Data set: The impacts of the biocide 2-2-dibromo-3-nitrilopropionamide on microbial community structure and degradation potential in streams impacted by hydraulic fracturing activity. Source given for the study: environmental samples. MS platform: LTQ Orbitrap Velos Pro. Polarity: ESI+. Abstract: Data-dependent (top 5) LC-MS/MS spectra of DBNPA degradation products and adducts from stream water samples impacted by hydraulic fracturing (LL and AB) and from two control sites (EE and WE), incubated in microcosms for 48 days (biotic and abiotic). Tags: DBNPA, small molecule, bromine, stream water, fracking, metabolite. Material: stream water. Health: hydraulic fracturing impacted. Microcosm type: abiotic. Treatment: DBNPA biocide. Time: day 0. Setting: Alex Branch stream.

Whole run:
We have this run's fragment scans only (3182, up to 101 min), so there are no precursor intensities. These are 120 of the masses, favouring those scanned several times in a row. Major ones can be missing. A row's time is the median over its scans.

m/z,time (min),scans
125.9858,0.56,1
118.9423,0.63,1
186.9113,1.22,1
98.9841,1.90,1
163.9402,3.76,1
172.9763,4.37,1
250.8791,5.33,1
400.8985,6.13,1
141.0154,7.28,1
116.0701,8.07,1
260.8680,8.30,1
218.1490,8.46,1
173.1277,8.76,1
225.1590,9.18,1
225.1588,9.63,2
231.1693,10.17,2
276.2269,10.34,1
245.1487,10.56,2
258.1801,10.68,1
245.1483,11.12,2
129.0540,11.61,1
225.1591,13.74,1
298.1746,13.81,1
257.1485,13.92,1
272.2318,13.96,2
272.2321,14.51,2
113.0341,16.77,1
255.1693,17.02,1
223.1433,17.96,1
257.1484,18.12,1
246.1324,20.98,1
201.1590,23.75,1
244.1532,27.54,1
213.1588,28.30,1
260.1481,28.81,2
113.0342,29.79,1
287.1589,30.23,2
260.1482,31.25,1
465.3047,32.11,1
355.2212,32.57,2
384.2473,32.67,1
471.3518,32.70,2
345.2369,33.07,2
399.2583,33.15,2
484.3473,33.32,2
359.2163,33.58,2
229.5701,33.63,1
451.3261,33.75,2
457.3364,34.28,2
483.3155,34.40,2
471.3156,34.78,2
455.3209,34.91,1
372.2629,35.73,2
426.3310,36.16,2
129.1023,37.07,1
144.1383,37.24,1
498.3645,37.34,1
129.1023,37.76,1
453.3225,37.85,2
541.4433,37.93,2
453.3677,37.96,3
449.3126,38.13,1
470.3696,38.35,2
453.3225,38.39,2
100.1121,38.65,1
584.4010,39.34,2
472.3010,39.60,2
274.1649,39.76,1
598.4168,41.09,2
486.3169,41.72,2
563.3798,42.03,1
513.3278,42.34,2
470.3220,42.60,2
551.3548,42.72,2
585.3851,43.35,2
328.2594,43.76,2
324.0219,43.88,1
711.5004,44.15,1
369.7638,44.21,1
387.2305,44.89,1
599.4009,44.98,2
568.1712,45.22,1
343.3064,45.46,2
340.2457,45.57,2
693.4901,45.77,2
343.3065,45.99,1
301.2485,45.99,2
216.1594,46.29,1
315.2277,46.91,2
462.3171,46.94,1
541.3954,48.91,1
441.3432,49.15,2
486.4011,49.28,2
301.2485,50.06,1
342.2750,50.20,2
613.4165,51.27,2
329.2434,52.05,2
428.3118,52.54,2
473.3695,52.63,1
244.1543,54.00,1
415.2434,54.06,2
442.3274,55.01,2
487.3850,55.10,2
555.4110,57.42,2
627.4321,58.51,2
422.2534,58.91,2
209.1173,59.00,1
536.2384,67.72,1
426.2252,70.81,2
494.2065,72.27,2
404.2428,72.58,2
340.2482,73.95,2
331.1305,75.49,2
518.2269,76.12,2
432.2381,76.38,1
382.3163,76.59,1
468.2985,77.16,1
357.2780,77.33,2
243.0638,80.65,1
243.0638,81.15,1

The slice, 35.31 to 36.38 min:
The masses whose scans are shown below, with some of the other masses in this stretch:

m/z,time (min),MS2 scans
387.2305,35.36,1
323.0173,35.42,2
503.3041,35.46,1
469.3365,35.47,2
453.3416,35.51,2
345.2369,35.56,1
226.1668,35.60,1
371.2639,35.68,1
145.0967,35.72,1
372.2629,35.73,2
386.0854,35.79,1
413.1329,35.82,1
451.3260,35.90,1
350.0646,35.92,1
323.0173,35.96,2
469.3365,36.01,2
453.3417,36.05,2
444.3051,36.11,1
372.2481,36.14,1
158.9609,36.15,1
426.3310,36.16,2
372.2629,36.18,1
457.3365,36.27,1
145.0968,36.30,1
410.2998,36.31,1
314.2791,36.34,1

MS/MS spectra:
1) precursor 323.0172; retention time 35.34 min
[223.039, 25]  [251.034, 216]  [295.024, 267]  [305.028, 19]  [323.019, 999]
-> Candidate ion formulas, none certain: C9H11N2O9S+, score 0.22; C11H8N4O6P+, score 0.11. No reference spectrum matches.

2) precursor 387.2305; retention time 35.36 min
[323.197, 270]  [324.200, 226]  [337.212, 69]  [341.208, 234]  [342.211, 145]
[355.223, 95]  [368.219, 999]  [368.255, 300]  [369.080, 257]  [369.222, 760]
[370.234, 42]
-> Mass differences fit H2O to 369.222, CH3NO to 342.211. No formula scored well. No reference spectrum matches.

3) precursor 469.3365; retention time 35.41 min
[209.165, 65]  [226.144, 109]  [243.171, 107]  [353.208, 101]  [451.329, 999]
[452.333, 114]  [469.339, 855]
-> C24H45N4O5+; most likely C24H44N4O5 as [M+H]+. No structure assigned. Estimated probability 0.98.
Annotated peaks: 469.339 = C24H45N4O5+ (precursor); 451.329 = C24H43N4O4+ (loss of H2O); 353.208 = C18H29N2O5+; 243.171 = C12H23N2O3+; 226.144 = C12H20NO3+; 209.165 = C12H21N2O+
Structure candidates for C24H44N4O5 [M+H]+, most likely first: O=C1CCCCC(=O)NCCCCCCNC(=O)CC(O)CCC(=O)NCCCCCCN1 (in silico) (11%); other (89%)

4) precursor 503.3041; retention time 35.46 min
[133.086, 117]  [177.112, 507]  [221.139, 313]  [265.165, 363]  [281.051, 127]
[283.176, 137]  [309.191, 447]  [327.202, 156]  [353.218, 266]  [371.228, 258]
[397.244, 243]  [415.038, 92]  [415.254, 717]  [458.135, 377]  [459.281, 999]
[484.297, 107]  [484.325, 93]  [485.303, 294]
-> [M+H]+ of C22H46O12; probably undecaethylene glycol, OCCOCCOCCOCCOCCOCCOCCOCCOCCOCCOCCO or a near isomer. Estimated probability 0.81. Likely class: Organooxygen compounds.
Annotated peaks: 459.281 = C20H43O11+ (loss of C2H4O); 415.254 = C18H39O10+ (loss of C4H8O2); 397.244 = C18H37O9+; 371.228 = C16H35O9+; 353.218 = C16H33O8+; 327.202 = C14H31O8+; 309.191 = C14H29O7+; 283.176 = C12H27O7+; 265.165 = C12H25O6+; 221.139 = C10H21O5+; 177.112 = C8H17O4+; 133.086 = C6H13O3+
Structure candidates for C22H46O12 [M+H]+, most likely first: undecaethylene glycol, OCCOCCOCCOCCOCCOCCOCCOCCOCCOCCOCCO (20%); other (80%)

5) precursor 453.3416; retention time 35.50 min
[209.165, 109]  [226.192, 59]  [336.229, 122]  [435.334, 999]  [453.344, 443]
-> Tentatively O=C1CCCCC(=O)NCCCCCCNC(=O)CCCCC(=O)NCCCCCCN1 (C24H44N4O4, [M+H]+). Estimated probability 0.64. Likely class: Lactams.
Annotated peaks: 453.344 = C24H45N4O4+ (precursor); 435.334 = C24H43N4O3+ (loss of H2O); 336.229 = C18H30N3O3+; 226.192 = C12H24N3O+; 209.165 = C12H21N2O+
Structure candidates for C24H44N4O4 [M+H]+, most likely first: O=C1CCCCC(=O)NCCCCCCNC(=O)CCCCC(=O)NCCCCCCN1 (64%); O=C1CCCCCNC(=O)CCCCCNC(=O)CCCCCNC(=O)CCCCCN1 (8%); other (28%)

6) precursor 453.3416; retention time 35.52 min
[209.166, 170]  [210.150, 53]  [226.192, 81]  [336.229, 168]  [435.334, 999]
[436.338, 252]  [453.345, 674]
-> Tentatively O=C1CCCCC(=O)NCCCCCCNC(=O)CCCCC(=O)NCCCCCCN1 (C24H44N4O4, [M+H]+). Estimated probability 0.65. Likely class: Lactams.
Annotated peaks: 453.345 = C24H45N4O4+ (precursor); 435.334 = C24H43N4O3+ (loss of H2O); 336.229 = C18H30N3O3+; 226.192 = C12H24N3O+; 210.150 = C12H20NO2+; 209.166 = C12H21N2O+
Structure candidates for C24H44N4O4 [M+H]+, most likely first: O=C1CCCCC(=O)NCCCCCCNC(=O)CCCCC(=O)NCCCCCCN1 (65%); O=C1CCCCCNC(=O)CCCCCNC(=O)CCCCCNC(=O)CCCCCN1 (8%); other (27%)

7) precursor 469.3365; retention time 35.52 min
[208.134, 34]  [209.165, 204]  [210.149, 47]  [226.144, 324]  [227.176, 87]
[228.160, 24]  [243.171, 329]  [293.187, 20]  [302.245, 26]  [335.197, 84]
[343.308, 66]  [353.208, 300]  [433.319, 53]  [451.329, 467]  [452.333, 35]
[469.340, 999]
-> C24H45N4O5+; most likely C24H44N4O5 as [M+H]+. No structure assigned. Estimated probability 0.82.
Annotated peaks: 469.340 = C24H45N4O5+ (precursor); 451.329 = C24H43N4O4+ (loss of H2O); 433.319 = C24H41N4O3+ (loss of 2 H2O); 353.208 = C18H29N2O5+; 343.308 = C18H39N4O2+; 302.245 = C15H32N3O3+; 293.187 = C16H25N2O3+; 243.171 = C12H23N2O3+; 228.160 = C12H22NO3+; 227.176 = C12H23N2O2+; 226.144 = C12H20NO3+; 210.149 = C12H20NO2+; 209.165 = C12H21N2O+; 208.134 = C12H18NO2+
Structure candidates for C24H44N4O5 [M+H]+, most likely first: O=C1CCCCC(=O)NCCCCCCNC(=O)CC(O)CCC(=O)NCCCCCCN1 (in silico) (9%); O=C1CCCCC(=O)NCCCCCCNC(=O)C(O)CCCC(=O)NCCCCCCN1 (in silico) (3%); O=C1CCCCC(=O)NCCCCC(O)CNC(=O)CCCCC(=O)NCCCCCCN1 (in silico) (3%); other (85%)

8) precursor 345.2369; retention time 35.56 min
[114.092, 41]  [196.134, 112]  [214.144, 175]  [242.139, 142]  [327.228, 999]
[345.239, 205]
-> C17H33N2O5+; most likely C17H32N2O5 as [M+H]+. No structure assigned. Estimated probability 0.92.
Annotated peaks: 345.239 = C17H33N2O5+ (precursor); 327.228 = C17H31N2O4+ (loss of H2O); 242.139 = C12H20NO4+; 214.144 = C11H20NO3+; 196.134 = C11H18NO2+; 114.092 = C6H12NO+

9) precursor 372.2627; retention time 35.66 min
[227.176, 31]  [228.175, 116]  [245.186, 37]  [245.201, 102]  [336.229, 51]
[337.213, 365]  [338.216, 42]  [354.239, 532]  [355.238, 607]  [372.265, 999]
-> Tentative composition C22H34N3O2+. This scan alone may not settle the call.

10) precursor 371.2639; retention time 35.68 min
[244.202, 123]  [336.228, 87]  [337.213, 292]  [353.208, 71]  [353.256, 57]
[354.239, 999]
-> [M+H]+ of C18H34N4O4; a weak lead is N'-[6-[(6-amino-6-oxohexanoyl)amino]hexyl]hexanediamide, NC(=O)CCCCC(=O)NCCCCCCNC(=O)CCCCC(N)=O or something close to it. Estimated probability 0.50.
Annotated peaks: 354.239 = C18H32N3O4+ (loss of NH3); 353.256 = C18H33N4O3+ (loss of H2O); 336.228 = C18H30N3O3+ (loss of H2O + NH3); 244.202 = C12H26N3O2+
Structure candidates for C18H34N4O4 [M+H]+, most likely first: N'-[6-[(6-amino-6-oxohexanoyl)amino]hexyl]hexanediamide, NC(=O)CCCCC(=O)NCCCCCCNC(=O)CCCCC(N)=O (39%); other (61%)

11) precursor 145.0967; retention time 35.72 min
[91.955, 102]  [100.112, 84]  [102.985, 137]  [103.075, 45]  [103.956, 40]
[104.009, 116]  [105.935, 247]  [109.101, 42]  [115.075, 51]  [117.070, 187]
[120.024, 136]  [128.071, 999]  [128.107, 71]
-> C6H13N2O2+; most likely C6H12N2O2 as [M+H]+. No structure assigned. Estimated probability 0.72.
Annotated peaks: 128.071 = C6H10NO2+ (loss of NH3); 103.075 = C5H11O2+ (loss of CH2N2)
Structure candidates for C6H12N2O2 [M+H]+, most likely first: Adipamide, NC(=O)CCCCC(N)=O (15%); 3-methylpentanediamide, CC(CC(N)=O)CC(N)=O (3%); other (82%)

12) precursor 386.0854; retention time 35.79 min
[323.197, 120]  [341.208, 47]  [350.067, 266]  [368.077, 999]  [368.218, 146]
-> Tentative composition C19H16NO8+. Estimated probability 0.58.
Annotated peaks: 368.077 = C19H14NO7+ (loss of H2O); 350.067 = C19H12NO6+ (loss of 2 H2O)

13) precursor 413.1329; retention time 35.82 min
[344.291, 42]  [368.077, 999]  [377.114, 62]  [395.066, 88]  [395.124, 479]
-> Mass differences fit H2O to 395.124, C2H7N to 368.077. No formula scored well. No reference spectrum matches.

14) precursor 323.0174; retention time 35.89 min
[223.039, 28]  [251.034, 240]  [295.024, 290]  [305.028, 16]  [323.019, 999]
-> Mass differences fit CO to 295.024. Candidate ion formulas, none certain: C9H11N2O9S+, score 0.23. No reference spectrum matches.

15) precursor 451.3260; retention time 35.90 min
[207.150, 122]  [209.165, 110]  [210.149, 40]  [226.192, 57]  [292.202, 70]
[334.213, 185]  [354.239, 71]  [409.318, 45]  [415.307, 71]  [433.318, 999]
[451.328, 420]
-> C24H43N4O4+; most likely C24H42N4O4 as [M+H]+. No structure assigned. Estimated probability 0.88. Likely class: Lactams.
Annotated peaks: 451.328 = C24H43N4O4+ (precursor); 433.318 = C24H41N4O3+ (loss of H2O); 415.307 = C24H39N4O2+ (loss of 2 H2O); 409.318 = C22H41N4O3+ (loss of C2H2O); 354.239 = C18H32N3O4+ (loss of C6H11N); 334.213 = C18H28N3O3+; 292.202 = C16H26N3O2+; 226.192 = C12H24N3O+; 210.149 = C12H20NO2+; 209.165 = C12H21N2O+; 207.150 = C12H19N2O+
Structure candidates for C24H42N4O4 [M+H]+, most likely first: O=C1CCCCC(=O)NCCCCCCNC(=O)CCCCC(=O)NCCCCC=CN1 (in silico) (17%); other (83%)

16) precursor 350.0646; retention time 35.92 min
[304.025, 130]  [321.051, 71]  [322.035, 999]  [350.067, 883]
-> Mass differences fit C2H4 to 322.035, C2H6O to 304.025. Candidate ion formulas, none certain: C11H16N3O8S+, score 0.16. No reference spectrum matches.

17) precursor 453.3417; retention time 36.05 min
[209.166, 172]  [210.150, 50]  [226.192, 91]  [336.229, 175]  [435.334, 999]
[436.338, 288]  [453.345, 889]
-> Tentatively O=C1CCCCC(=O)NCCCCCCNC(=O)CCCCC(=O)NCCCCCCN1 (C24H44N4O4, [M+H]+). Estimated probability 0.65. Likely class: Lactams.
Annotated peaks: 453.345 = C24H45N4O4+ (precursor); 435.334 = C24H43N4O3+ (loss of H2O); 336.229 = C18H30N3O3+; 226.192 = C12H24N3O+; 210.150 = C12H20NO2+; 209.166 = C12H21N2O+
Structure candidates for C24H44N4O4 [M+H]+, most likely first: O=C1CCCCC(=O)NCCCCCCNC(=O)CCCCC(=O)NCCCCCCN1 (65%); O=C1CCCCCNC(=O)CCCCCNC(=O)CCCCCNC(=O)CCCCCN1 (8%); other (27%)

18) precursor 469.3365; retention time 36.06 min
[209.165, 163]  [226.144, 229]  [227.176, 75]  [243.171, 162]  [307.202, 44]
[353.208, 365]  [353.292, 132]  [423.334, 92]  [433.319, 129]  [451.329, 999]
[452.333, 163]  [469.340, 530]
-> C24H45N4O5+; most likely C24H44N4O5 as [M+H]+. No structure assigned. Estimated probability 0.81.
Annotated peaks: 469.340 = C24H45N4O5+ (precursor); 451.329 = C24H43N4O4+ (loss of H2O); 433.319 = C24H41N4O3+ (loss of 2 H2O); 423.334 = C23H43N4O3+ (loss of CH2O2); 353.292 = C19H37N4O2+; 353.208 = C18H29N2O5+; 307.202 = C17H27N2O3+; 243.171 = C12H23N2O3+; 227.176 = C12H23N2O2+; 226.144 = C12H20NO3+; 209.165 = C12H21N2O+
Structure candidates for C24H44N4O5 [M+H]+, most likely first: O=C1CCCCC(=O)NCCCCCCNC(=O)CC(O)CCC(=O)NCCCCCCN1 (in silico) (9%); O=C1CCCCC(=O)NCCCCCCNC(=O)C(O)CCCC(=O)NCCCCCCN1 (in silico) (3%); O=C1CCCCC(=O)NCCCCC(O)CNC(=O)CCCCC(=O)NCCCCCCN1 (in silico) (3%); other (85%)

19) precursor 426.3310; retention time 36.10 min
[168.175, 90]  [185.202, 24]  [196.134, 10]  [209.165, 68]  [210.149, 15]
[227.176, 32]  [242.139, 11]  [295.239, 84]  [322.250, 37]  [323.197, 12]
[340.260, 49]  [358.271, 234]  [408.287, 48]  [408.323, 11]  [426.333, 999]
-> Mass differences fit C5H8 to 358.271. Candidate ion formulas, none certain: C23H44N3O4+, score 0.79. If right, neutral C23H43N3O4, [M+H]+. Assuming C23H44N3O4+: fragments: 408.323 C23H42N3O3+, 358.271 C18H36N3O4+, 340.260 C18H34N3O3+, 322.250 C18H32N3O2+, 295.239 C17H31N2O2+, 242.139 C12H20NO4+, 227.176 C12H23N2O2+, 210.149 C12H20NO2+, 209.165 C12H21N2O+, 196.134 C11H18NO2+, 185.202 C11H25N2+, 168.175 C11H22N+. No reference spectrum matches.

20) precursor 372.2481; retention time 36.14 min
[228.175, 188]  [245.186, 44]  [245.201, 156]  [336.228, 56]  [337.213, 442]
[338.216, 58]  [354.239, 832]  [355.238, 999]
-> C18H34N3O5+; most likely C18H33N3O5 as [M+H]+. No structure assigned. Estimated probability 0.90.
Annotated peaks: 354.239 = C18H32N3O4+ (loss of H2O); 337.213 = C18H29N2O4+ (loss of H2O + NH3); 336.228 = C18H30N3O3+ (loss of 2 H2O); 245.201 = C16H25N2+; 245.186 = C12H25N2O3+; 228.175 = C16H22N+

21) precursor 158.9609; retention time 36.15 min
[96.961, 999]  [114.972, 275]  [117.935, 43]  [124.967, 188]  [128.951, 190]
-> Likely inorganic or metal-containing ion. Estimated probability 0.80.

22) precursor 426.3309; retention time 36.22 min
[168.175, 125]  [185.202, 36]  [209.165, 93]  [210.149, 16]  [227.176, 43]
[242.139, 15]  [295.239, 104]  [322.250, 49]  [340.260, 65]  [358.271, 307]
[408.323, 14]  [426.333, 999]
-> Mass differences fit C5H8 to 358.271. Candidate ion formulas, none certain: C23H44N3O4+, score 0.83. If right, neutral C23H43N3O4, [M+H]+. Assuming C23H44N3O4+: fragments: 408.323 C23H42N3O3+, 358.271 C18H36N3O4+, 340.260 C18H34N3O3+, 322.250 C18H32N3O2+, 295.239 C17H31N2O2+, 242.139 C12H20NO4+, 227.176 C12H23N2O2+, 210.149 C12H20NO2+, 209.165 C12H21N2O+, 185.202 C11H25N2+, 168.175 C11H22N+. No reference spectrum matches.

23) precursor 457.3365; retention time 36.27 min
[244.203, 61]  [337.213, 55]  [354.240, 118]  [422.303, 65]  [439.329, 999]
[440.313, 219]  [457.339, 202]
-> C23H45N4O5+; most likely C23H44N4O5 as [M+H]+. No structure assigned. Estimated probability 0.87.
Annotated peaks: 457.339 = C23H45N4O5+ (precursor); 440.313 = C23H42N3O5+ (loss of NH3); 439.329 = C23H43N4O4+ (loss of H2O); 422.303 = C23H40N3O4+ (loss of H2O + NH3); 354.240 = C18H32N3O4+; 244.203 = C12H26N3O2+

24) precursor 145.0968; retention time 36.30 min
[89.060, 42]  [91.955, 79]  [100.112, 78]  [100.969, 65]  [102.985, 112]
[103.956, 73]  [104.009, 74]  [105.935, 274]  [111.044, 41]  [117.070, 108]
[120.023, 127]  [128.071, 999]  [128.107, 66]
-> C6H13N2O2+; most likely C6H12N2O2 as [M+H]+. No structure assigned. Estimated probability 0.72.
Annotated peaks: 128.071 = C6H10NO2+ (loss of NH3); 89.060 = C4H9O2+ (loss of C2H4N2)
Structure candidates for C6H12N2O2 [M+H]+, most likely first: Adipamide, NC(=O)CCCCC(N)=O (15%); 3-methylpentanediamide, CC(CC(N)=O)CC(N)=O (3%); other (82%)

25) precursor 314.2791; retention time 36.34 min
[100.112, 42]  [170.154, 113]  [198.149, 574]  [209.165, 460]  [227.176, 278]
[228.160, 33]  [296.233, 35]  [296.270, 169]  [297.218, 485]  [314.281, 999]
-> C17H36N3O2+; most likely C17H35N3O2 as [M+H]+. No structure assigned. Estimated probability 0.86.
Annotated peaks: 314.281 = C17H36N3O2+ (precursor); 296.270 = C17H34N3O+ (loss of H2O); 227.176 = C12H23N2O2+ (loss of C5H13N); 198.149 = C11H20NO2+; 170.154 = C10H20NO+; 100.112 = C6H14N+
Structure candidates for C17H35N3O2 [M+H]+, most likely first: CCCCCNC(=O)CCCCC(=O)NCCCCCCN (in silico) (19%); other (81%)

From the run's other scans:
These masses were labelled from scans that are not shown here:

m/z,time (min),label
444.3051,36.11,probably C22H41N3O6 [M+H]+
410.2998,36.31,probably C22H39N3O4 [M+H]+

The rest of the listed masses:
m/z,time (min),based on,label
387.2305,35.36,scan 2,unlabelled
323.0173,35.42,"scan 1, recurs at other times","unlabelled (perhaps background, or a peak's tail)"
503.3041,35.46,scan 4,"likely undecaethylene glycol or an isomer, C22H46O12 [M+H]+, usually a lab contaminant"
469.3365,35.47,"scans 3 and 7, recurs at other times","probably C24H44N4O5 [M+H]+ (perhaps background, or a peak's tail)"
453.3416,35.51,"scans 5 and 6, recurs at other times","tentatively O=C1CCCCC(=O)NCCCCCCNC(=O)CCCCC(=O)NCCCCCCN1, C24H44N4O4 [M+H]+, usually a lab contaminant (perhaps background, or a peak's tail)"
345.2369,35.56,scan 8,probably C17H32N2O5 [M+H]+
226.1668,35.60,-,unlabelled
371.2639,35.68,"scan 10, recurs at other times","tentatively N'-[6-[(6-amino-6-oxohexanoyl)amino]hexyl]hexanediamide or an isomer, C18H34N4O4 [M+H]+, usually a lab contaminant (perhaps background, or a peak's tail)"
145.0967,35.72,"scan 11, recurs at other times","probably C6H12N2O2 [M+H]+ (perhaps background, or a peak's tail)"
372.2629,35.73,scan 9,tentatively C22H34N3O2+
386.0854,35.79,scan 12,tentatively C19H16NO8+
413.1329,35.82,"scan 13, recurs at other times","unlabelled (perhaps background, or a peak's tail)"
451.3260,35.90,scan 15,probably C24H42N4O4 [M+H]+
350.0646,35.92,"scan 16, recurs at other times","unlabelled (perhaps background, or a peak's tail)"
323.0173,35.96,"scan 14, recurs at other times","unlabelled (perhaps background, or a peak's tail)"
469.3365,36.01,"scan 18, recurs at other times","probably C24H44N4O5 [M+H]+ (perhaps background, or a peak's tail)"
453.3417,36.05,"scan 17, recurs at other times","tentatively O=C1CCCCC(=O)NCCCCCCNC(=O)CCCCC(=O)NCCCCCCN1, C24H44N4O4 [M+H]+, usually a lab contaminant (perhaps background, or a peak's tail)"
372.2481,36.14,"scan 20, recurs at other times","probably C18H33N3O5 [M+H]+ (perhaps background, or a peak's tail)"
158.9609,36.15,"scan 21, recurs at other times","probably an inorganic or metal-containing ion (perhaps background, or a peak's tail)"
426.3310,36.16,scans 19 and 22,unlabelled
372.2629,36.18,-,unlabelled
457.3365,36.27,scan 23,probably C23H44N4O5 [M+H]+
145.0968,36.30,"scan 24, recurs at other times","probably C6H12N2O2 [M+H]+ (perhaps background, or a peak's tail)"
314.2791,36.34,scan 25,probably C17H35N3O2 [M+H]+